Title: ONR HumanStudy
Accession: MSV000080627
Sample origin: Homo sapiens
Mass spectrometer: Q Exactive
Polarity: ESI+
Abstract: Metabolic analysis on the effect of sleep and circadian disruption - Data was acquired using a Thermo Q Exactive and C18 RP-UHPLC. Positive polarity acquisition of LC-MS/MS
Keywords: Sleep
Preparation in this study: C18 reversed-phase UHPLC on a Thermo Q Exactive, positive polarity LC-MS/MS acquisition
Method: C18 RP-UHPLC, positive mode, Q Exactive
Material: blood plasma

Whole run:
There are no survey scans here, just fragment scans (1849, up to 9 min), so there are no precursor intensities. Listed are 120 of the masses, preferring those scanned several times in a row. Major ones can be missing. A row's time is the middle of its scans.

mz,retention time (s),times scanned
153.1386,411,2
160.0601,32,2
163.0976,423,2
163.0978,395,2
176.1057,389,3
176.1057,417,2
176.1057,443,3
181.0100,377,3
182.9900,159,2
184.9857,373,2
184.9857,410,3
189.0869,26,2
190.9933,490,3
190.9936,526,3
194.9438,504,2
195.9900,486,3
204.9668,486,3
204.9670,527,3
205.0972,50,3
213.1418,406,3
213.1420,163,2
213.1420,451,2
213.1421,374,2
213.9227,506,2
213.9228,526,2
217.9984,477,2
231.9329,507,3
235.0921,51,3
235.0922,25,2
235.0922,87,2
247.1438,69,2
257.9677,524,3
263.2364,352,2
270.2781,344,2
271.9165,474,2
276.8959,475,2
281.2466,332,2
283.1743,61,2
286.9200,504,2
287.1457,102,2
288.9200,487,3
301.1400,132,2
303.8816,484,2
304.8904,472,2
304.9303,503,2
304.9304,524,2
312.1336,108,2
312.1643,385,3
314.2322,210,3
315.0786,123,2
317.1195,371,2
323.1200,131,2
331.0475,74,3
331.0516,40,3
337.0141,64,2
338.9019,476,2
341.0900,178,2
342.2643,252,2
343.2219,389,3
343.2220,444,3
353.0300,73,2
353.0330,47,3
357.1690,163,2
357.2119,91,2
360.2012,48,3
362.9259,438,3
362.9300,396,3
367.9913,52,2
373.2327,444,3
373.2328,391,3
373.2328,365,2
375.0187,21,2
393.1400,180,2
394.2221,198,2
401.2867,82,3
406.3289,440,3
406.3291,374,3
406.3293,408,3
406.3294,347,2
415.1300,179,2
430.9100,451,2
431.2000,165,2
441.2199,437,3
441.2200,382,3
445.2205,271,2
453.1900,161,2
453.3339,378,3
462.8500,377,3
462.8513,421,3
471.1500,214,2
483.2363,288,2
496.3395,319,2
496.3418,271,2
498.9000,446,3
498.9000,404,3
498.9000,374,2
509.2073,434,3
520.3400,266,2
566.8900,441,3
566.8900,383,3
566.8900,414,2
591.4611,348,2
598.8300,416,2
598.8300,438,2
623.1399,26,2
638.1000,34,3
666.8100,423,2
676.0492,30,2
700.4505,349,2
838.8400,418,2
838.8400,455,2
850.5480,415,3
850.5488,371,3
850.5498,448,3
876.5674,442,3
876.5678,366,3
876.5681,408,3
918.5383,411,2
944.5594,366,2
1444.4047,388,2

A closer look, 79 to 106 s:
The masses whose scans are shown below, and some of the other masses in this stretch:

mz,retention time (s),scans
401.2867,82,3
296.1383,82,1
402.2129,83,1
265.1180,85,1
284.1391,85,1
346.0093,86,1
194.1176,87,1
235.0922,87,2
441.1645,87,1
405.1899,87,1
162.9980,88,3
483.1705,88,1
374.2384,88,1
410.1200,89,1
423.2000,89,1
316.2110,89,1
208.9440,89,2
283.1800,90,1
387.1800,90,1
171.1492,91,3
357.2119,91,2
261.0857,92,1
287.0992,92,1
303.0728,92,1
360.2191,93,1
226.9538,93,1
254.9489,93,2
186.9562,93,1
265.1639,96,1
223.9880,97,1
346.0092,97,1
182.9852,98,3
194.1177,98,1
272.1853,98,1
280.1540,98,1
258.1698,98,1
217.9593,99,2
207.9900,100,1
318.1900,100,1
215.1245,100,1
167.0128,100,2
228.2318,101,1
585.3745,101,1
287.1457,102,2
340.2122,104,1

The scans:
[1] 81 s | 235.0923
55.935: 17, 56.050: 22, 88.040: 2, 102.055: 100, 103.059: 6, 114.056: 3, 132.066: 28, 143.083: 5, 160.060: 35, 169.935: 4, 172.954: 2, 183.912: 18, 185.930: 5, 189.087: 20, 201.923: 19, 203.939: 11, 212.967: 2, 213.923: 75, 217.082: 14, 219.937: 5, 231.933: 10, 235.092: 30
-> Likely Ethylenediaminetriacetic acid, O=C(O)CNCCN(CC(=O)O)CC(=O)O (C8H14N2O6, [M+H]+). Likely class: Carboxylic acids and derivatives.
Candidates for C8H14N2O6 [M+H]+, with the chance of each: 0.72 Ethylenediaminetriacetic acid, O=C(O)CNCCN(CC(=O)O)CC(=O)O; 0.28 not listed
Peaks: 235.092 precursor; 217.082 C8H13N2O5+ (H2O lost); 189.087 C7H13N2O4+ (CH2O2 lost); 160.060 C6H10NO4+ (*CCN(CC(=O)O)CC(=O)O); 132.066 C5H10NO3+; 102.055 C4H8NO2+ (*CCNCC(=O)O); 56.050 C3H6N+

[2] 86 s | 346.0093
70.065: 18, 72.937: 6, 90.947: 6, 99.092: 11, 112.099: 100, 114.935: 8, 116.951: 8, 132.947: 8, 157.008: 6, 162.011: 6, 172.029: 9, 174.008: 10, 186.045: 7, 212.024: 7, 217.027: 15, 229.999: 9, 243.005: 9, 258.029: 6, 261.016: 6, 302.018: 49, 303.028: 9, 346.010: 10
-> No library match. Formula: undetermined. Precursor loses CO2 to 302.018. Low-mass fragments fit 99.092 C5H11N2+, 70.065 C4H8N+. Possible markers: 70.065 (proline immonium).

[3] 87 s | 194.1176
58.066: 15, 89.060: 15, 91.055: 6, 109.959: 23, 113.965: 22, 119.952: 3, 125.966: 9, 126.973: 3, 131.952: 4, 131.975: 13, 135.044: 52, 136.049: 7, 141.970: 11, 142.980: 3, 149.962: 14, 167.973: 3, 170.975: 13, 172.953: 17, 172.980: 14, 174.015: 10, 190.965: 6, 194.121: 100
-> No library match. Formula: undetermined. Precursor loses C3H9N to 135.044. Low-mass fragments fit 91.055 C7H7+, 89.060 C4H9O2+, 58.066 C3H8N+. Possible markers: 89.060 (polyethylene glycol unit).

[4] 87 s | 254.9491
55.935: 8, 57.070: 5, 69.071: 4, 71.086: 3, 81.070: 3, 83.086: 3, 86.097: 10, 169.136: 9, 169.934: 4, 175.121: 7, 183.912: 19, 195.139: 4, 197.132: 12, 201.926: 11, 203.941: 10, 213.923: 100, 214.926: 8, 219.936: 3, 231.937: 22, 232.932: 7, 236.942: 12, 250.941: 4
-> Reads as inorganic or metal-containing ion.

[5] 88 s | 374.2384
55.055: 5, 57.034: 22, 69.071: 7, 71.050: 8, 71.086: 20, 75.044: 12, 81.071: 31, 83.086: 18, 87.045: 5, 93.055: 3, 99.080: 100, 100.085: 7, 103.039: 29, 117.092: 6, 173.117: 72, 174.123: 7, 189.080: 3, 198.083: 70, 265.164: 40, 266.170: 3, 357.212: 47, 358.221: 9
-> Best ion formula, uncertain: C15H36NO9+. Another ion of the same compound would help confirm this.
Peaks: 357.212 C15H33O9+ (NH3 lost); 265.164 C12H25O6+; 173.117 C9H17O3+; 103.039 C4H7O3+; 99.080 C6H11O+; 87.045 C4H7O2+; 83.086 C6H11+; 81.071 C6H9+; 75.044 C3H7O2+; 71.086 C5H11+; 71.050 C4H7O+; 69.071 C5H9+; 57.034 C3H5O+; 55.055 C4H7+

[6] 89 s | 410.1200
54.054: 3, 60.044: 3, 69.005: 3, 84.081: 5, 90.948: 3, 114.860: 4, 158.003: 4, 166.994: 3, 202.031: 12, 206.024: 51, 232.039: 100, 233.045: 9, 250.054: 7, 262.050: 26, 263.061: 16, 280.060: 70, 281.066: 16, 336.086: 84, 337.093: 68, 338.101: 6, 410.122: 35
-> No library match. Ranked ion formulas (unconfirmed): C18H24N3O4S2+, score 0.28; C20H19F3NO5+, score 0.09. Low-mass fragments fit 84.081 C5H10N+.

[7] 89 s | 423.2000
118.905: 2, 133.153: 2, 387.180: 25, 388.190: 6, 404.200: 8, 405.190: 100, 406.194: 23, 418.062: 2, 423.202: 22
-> Best ion formula, uncertain: C22H31O8+. Another ion of the same compound would help confirm this.
Peaks: 423.202 precursor; 405.190 C22H29O7+ (H2O lost); 387.180 C22H27O6+ (2 H2O lost)

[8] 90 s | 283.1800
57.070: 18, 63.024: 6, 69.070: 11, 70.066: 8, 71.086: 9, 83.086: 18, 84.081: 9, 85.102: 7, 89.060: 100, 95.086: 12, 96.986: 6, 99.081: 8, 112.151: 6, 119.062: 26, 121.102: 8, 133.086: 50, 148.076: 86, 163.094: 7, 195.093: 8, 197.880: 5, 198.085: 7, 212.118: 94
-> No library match. Formula: undetermined. Low-mass fragments fit 121.102 C9H13+, 95.086 C7H11+, 89.060 C4H9O2+, 85.102 C6H13+, 84.081 C5H10N+, 83.086 C6H11+, 71.086 C5H11+, 70.066 C4H8N+, 69.070 C5H9+, 63.024 C5H3+, 57.070 C4H9+. Possible markers: 89.060 (polyethylene glycol unit).

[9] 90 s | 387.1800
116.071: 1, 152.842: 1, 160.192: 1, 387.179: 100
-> Best ion formula, uncertain: C22H27O6+. Another ion of the same compound would help confirm this.

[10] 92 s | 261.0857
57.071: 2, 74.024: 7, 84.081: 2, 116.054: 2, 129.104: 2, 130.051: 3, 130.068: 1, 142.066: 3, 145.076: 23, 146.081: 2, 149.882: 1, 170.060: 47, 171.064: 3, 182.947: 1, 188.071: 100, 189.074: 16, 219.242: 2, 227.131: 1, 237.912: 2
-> Likely O=C(O)C1Cc2c([nH]c3ccccc23)C(C(=O)O)N1 (C13H12N2O4, [M+H]+).
Candidates for C13H12N2O4 [M+H]+, with the chance of each: 0.72 O=C(O)C1Cc2c([nH]c3ccccc23)C(C(=O)O)N1; 0.28 not listed
Peaks: 188.071 C11H10NO2+ (C2H3NO2 lost); 170.060 C11H8NO+ (C2H5NO3 lost); 145.076 C9H9N2+; 74.024 C2H4NO2+

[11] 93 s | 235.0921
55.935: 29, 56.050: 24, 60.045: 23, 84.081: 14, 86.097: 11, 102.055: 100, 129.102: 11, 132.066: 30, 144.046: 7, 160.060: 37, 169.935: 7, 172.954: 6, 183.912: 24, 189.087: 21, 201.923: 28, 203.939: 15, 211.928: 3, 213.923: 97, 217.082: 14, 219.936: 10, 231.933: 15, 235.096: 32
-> Likely Ethylenediaminetriacetic acid, O=C(O)CNCCN(CC(=O)O)CC(=O)O (C8H14N2O6, [M+H]+). Likely class: Carboxylic acids and derivatives.
Candidates for C8H14N2O6 [M+H]+, with the chance of each: 0.71 Ethylenediaminetriacetic acid, O=C(O)CNCCN(CC(=O)O)CC(=O)O; 0.29 not listed
Peaks: 217.082 C8H13N2O5+ (H2O lost); 189.087 C7H13N2O4+ (CH2O2 lost); 160.060 C6H10NO4+ (*CCN(CC(=O)O)CC(=O)O); 132.066 C5H10NO3+; 129.102 C6H13N2O+; 102.055 C4H8NO2+ (*CCNCC(=O)O); 86.097 C5H12N+; 84.081 C5H10N+; 60.045 C2H6NO+; 56.050 C3H6N+

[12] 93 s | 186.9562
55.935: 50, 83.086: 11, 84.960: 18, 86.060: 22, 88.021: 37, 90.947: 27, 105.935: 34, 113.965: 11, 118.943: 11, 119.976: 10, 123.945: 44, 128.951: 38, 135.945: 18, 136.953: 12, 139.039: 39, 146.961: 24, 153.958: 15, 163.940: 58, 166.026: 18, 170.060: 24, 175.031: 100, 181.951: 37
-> Reads as inorganic or metal-containing ion.

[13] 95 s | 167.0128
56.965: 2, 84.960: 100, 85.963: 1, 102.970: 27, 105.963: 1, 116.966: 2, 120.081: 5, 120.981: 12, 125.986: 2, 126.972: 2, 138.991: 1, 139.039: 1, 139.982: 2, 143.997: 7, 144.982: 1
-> Reads as inorganic or metal-containing ion.

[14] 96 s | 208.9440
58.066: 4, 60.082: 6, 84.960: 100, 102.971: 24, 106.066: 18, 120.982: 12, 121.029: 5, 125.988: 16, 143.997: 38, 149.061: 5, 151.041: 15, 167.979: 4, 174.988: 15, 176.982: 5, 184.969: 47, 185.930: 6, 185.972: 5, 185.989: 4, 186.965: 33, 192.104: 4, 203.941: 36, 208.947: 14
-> Reads as inorganic or metal-containing ion.

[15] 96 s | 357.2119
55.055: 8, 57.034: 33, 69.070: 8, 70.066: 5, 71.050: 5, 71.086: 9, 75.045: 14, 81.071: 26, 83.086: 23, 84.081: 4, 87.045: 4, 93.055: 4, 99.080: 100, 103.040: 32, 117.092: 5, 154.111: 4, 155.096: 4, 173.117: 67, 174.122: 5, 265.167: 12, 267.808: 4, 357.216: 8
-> [M+H]+ of C15H32O9; best candidate, uncertain: CCC(COCC(O)CO)(COCC(O)CO)COCC(O)CO. Likely class: Glycerolipids.
Candidates for C15H32O9 [M+H]+, with the chance of each: 0.54 CCC(COCC(O)CO)(COCC(O)CO)COCC(O)CO; 0.04 3-[5,6-bis(2,3-dihydroxypropoxy)hexoxy]propane-1,2-diol, OCC(O)COCCCCC(COCC(O)CO)OCC(O)CO; 0.04 CCC(COC(CO)CO)(COC(CO)CO)COC(CO)CO (in silico); 0.38 not listed
Peaks: 357.216 precursor; 265.167 C12H25O6+ (C3H8O3 lost); 173.117 C9H17O3+; 117.092 C6H13O2+; 103.040 C4H7O3+; 99.080 C6H11O+; 87.045 C4H7O2+; 83.086 C6H11+; 81.071 C6H9+; 75.045 C3H7O2+; 71.086 C5H11+; 71.050 C4H7O+; 69.070 C5H9+; 57.034 C3H5O+; 55.055 C4H7+

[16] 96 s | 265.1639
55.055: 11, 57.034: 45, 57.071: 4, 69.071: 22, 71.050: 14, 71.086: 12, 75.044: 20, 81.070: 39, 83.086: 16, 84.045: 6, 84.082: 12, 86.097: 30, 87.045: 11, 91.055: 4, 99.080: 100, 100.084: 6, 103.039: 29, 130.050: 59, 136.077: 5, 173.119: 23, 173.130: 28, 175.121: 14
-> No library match. Formula: undetermined. Low-mass fragments fit 103.039 C4H7O3+, 87.045 C4H7O2+, 86.097 C5H12N+, 84.082 C5H10N+, 84.045 C4H6NO+, 83.086 C6H11+, 81.070 C6H9+, 75.044 C3H7O2+, 71.086 C5H11+, 71.050 C4H7O+, 69.071 C5H9+, 57.034 C3H5O+, 55.055 C4H7+. Possible markers: 86.097 (leucine or isoleucine immonium).

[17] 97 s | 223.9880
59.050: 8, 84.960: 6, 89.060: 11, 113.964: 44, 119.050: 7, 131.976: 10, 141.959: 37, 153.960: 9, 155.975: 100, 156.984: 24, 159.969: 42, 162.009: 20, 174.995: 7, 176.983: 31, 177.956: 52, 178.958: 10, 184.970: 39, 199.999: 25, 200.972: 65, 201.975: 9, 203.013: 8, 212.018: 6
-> Reads as inorganic or metal-containing ion.

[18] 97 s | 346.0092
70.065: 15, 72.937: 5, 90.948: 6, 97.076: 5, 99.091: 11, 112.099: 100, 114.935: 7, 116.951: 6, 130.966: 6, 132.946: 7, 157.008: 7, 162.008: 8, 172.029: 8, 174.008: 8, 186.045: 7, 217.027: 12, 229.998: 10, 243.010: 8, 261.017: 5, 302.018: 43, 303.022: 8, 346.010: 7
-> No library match. Formula: undetermined. Precursor loses CO2 to 302.018. Low-mass fragments fit 99.091 C5H11N2+, 70.065 C4H8N+. Possible markers: 70.065 (proline immonium).

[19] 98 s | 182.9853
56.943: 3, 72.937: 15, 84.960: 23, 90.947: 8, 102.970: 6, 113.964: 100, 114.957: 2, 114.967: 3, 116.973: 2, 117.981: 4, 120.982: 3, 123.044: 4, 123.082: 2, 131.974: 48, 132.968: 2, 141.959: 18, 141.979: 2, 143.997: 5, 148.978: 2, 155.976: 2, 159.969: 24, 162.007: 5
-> Reads as inorganic or metal-containing ion.

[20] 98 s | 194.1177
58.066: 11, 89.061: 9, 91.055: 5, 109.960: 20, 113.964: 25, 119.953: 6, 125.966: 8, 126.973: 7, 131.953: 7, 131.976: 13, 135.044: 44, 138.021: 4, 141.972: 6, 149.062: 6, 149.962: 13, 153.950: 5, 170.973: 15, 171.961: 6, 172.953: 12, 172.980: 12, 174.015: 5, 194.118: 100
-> Best ion formula, uncertain: C11H16NO2+.

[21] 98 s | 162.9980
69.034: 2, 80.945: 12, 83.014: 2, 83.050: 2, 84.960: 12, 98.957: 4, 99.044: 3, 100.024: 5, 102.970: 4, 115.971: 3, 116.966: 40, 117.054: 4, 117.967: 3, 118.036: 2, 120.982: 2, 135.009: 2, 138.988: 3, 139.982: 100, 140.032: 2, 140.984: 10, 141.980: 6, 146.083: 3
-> Reads as inorganic or metal-containing ion.

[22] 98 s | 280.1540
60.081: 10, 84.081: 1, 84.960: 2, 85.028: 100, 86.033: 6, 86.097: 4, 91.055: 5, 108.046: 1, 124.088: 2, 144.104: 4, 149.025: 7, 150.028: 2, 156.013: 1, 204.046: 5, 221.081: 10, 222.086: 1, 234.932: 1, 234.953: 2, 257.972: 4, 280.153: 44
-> C15H22NO4, seen as [M]+. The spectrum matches Phenylacetyl-carnitine, C[N+](C)(C)CC(CC(=O)O)OC(=O)Cc1ccccc1 (MSI level 2).
Peaks: 280.153 precursor; 221.081 C12H13O4+ (*CC(CC(=O)O)OC(=O)Cc1ccccc1); 91.055 C7H7+ benzyl/tropylium; 85.028 C4H5O2+ acylcarnitine marker; 60.081 C3H10N+ protonated trimethylamine

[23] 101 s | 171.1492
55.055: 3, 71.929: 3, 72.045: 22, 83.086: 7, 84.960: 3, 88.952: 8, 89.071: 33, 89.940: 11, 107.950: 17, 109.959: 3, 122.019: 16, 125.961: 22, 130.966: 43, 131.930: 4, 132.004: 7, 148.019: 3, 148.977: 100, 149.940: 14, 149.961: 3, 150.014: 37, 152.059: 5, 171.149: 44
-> Best ion formula, uncertain: C9H19N2O+. This scan alone may not settle the call. Some main peaks are unassigned, so the spectrum may be mixed.

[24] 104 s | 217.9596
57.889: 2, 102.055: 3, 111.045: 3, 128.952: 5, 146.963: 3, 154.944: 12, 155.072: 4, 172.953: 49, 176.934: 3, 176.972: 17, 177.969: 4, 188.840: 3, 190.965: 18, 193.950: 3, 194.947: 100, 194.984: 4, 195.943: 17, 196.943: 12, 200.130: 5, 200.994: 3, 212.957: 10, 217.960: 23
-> Reads as inorganic or metal-containing ion.

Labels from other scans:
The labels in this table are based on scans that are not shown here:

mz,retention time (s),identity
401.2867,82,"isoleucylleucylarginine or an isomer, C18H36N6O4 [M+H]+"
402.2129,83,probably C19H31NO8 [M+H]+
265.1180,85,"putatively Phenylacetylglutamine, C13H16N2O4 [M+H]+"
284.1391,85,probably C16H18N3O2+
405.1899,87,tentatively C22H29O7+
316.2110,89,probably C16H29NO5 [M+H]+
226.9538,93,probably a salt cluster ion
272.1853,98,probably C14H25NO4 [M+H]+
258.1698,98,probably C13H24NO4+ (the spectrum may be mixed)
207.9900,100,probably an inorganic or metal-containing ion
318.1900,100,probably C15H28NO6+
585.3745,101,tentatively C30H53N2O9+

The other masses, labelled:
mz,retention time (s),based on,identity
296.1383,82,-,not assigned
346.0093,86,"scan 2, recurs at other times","not assigned (perhaps background, or a peak's tail)"
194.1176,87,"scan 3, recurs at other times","not assigned (perhaps background, or a peak's tail)"
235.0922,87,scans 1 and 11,"likely Ethylenediaminetriacetic acid, C8H14N2O6 [M+H]+"
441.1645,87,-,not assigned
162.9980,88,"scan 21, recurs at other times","probably an inorganic or metal-containing ion (perhaps background, or a peak's tail)"
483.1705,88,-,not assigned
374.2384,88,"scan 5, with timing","probably [M+NH4]+ of the molecule that gives 357.2119 (tentatively CCC(COCC(O)CO)(COCC(O)CO)COCC(O)CO), usually a lab contaminant"
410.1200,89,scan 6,not assigned
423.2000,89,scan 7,tentatively C22H31O8+
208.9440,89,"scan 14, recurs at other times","probably an inorganic or metal-containing ion (perhaps background, or a peak's tail)"
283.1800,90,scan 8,not assigned
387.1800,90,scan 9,tentatively C22H27O6+
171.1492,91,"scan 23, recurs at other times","tentatively C9H19N2O+ (the spectrum may be mixed) (perhaps background, or a peak's tail)"
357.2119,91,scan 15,"tentatively CCC(COCC(O)CO)(COCC(O)CO)COCC(O)CO, C15H32O9 [M+H]+, usually a lab contaminant"
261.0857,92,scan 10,"likely O=C(O)C1Cc2c([nH]c3ccccc23)C(C(=O)O)N1, C13H12N2O4 [M+H]+"
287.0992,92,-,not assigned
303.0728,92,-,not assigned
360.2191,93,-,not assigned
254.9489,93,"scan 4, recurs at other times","probably an inorganic or metal-containing ion (perhaps background, or a peak's tail)"
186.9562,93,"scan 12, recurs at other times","probably an inorganic or metal-containing ion (perhaps background, or a peak's tail)"
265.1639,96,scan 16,not assigned
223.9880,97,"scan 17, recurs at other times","probably an inorganic or metal-containing ion (perhaps background, or a peak's tail)"
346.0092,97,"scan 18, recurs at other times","not assigned (perhaps background, or a peak's tail)"
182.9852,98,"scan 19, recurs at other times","probably an inorganic or metal-containing ion (perhaps background, or a peak's tail)"
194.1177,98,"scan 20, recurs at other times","tentatively C11H16NO2+ (perhaps background, or a peak's tail)"
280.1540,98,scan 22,"putatively Phenylacetyl-carnitine, C15H22NO4 [M]+"
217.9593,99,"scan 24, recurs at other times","probably an inorganic or metal-containing ion (perhaps background, or a peak's tail)"
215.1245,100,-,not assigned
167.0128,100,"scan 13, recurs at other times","probably an inorganic or metal-containing ion (perhaps background, or a peak's tail)"
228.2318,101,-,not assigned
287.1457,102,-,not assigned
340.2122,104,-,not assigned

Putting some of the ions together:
- At 91 s, 2 masses probably come from one molecule, tentatively CCC(COCC(O)CO)(COCC(O)CO)COCC(O)CO (C15H32O9), usually a lab contaminant: 357.2119 [M+H]+ and 374.2384 [M+NH4]+.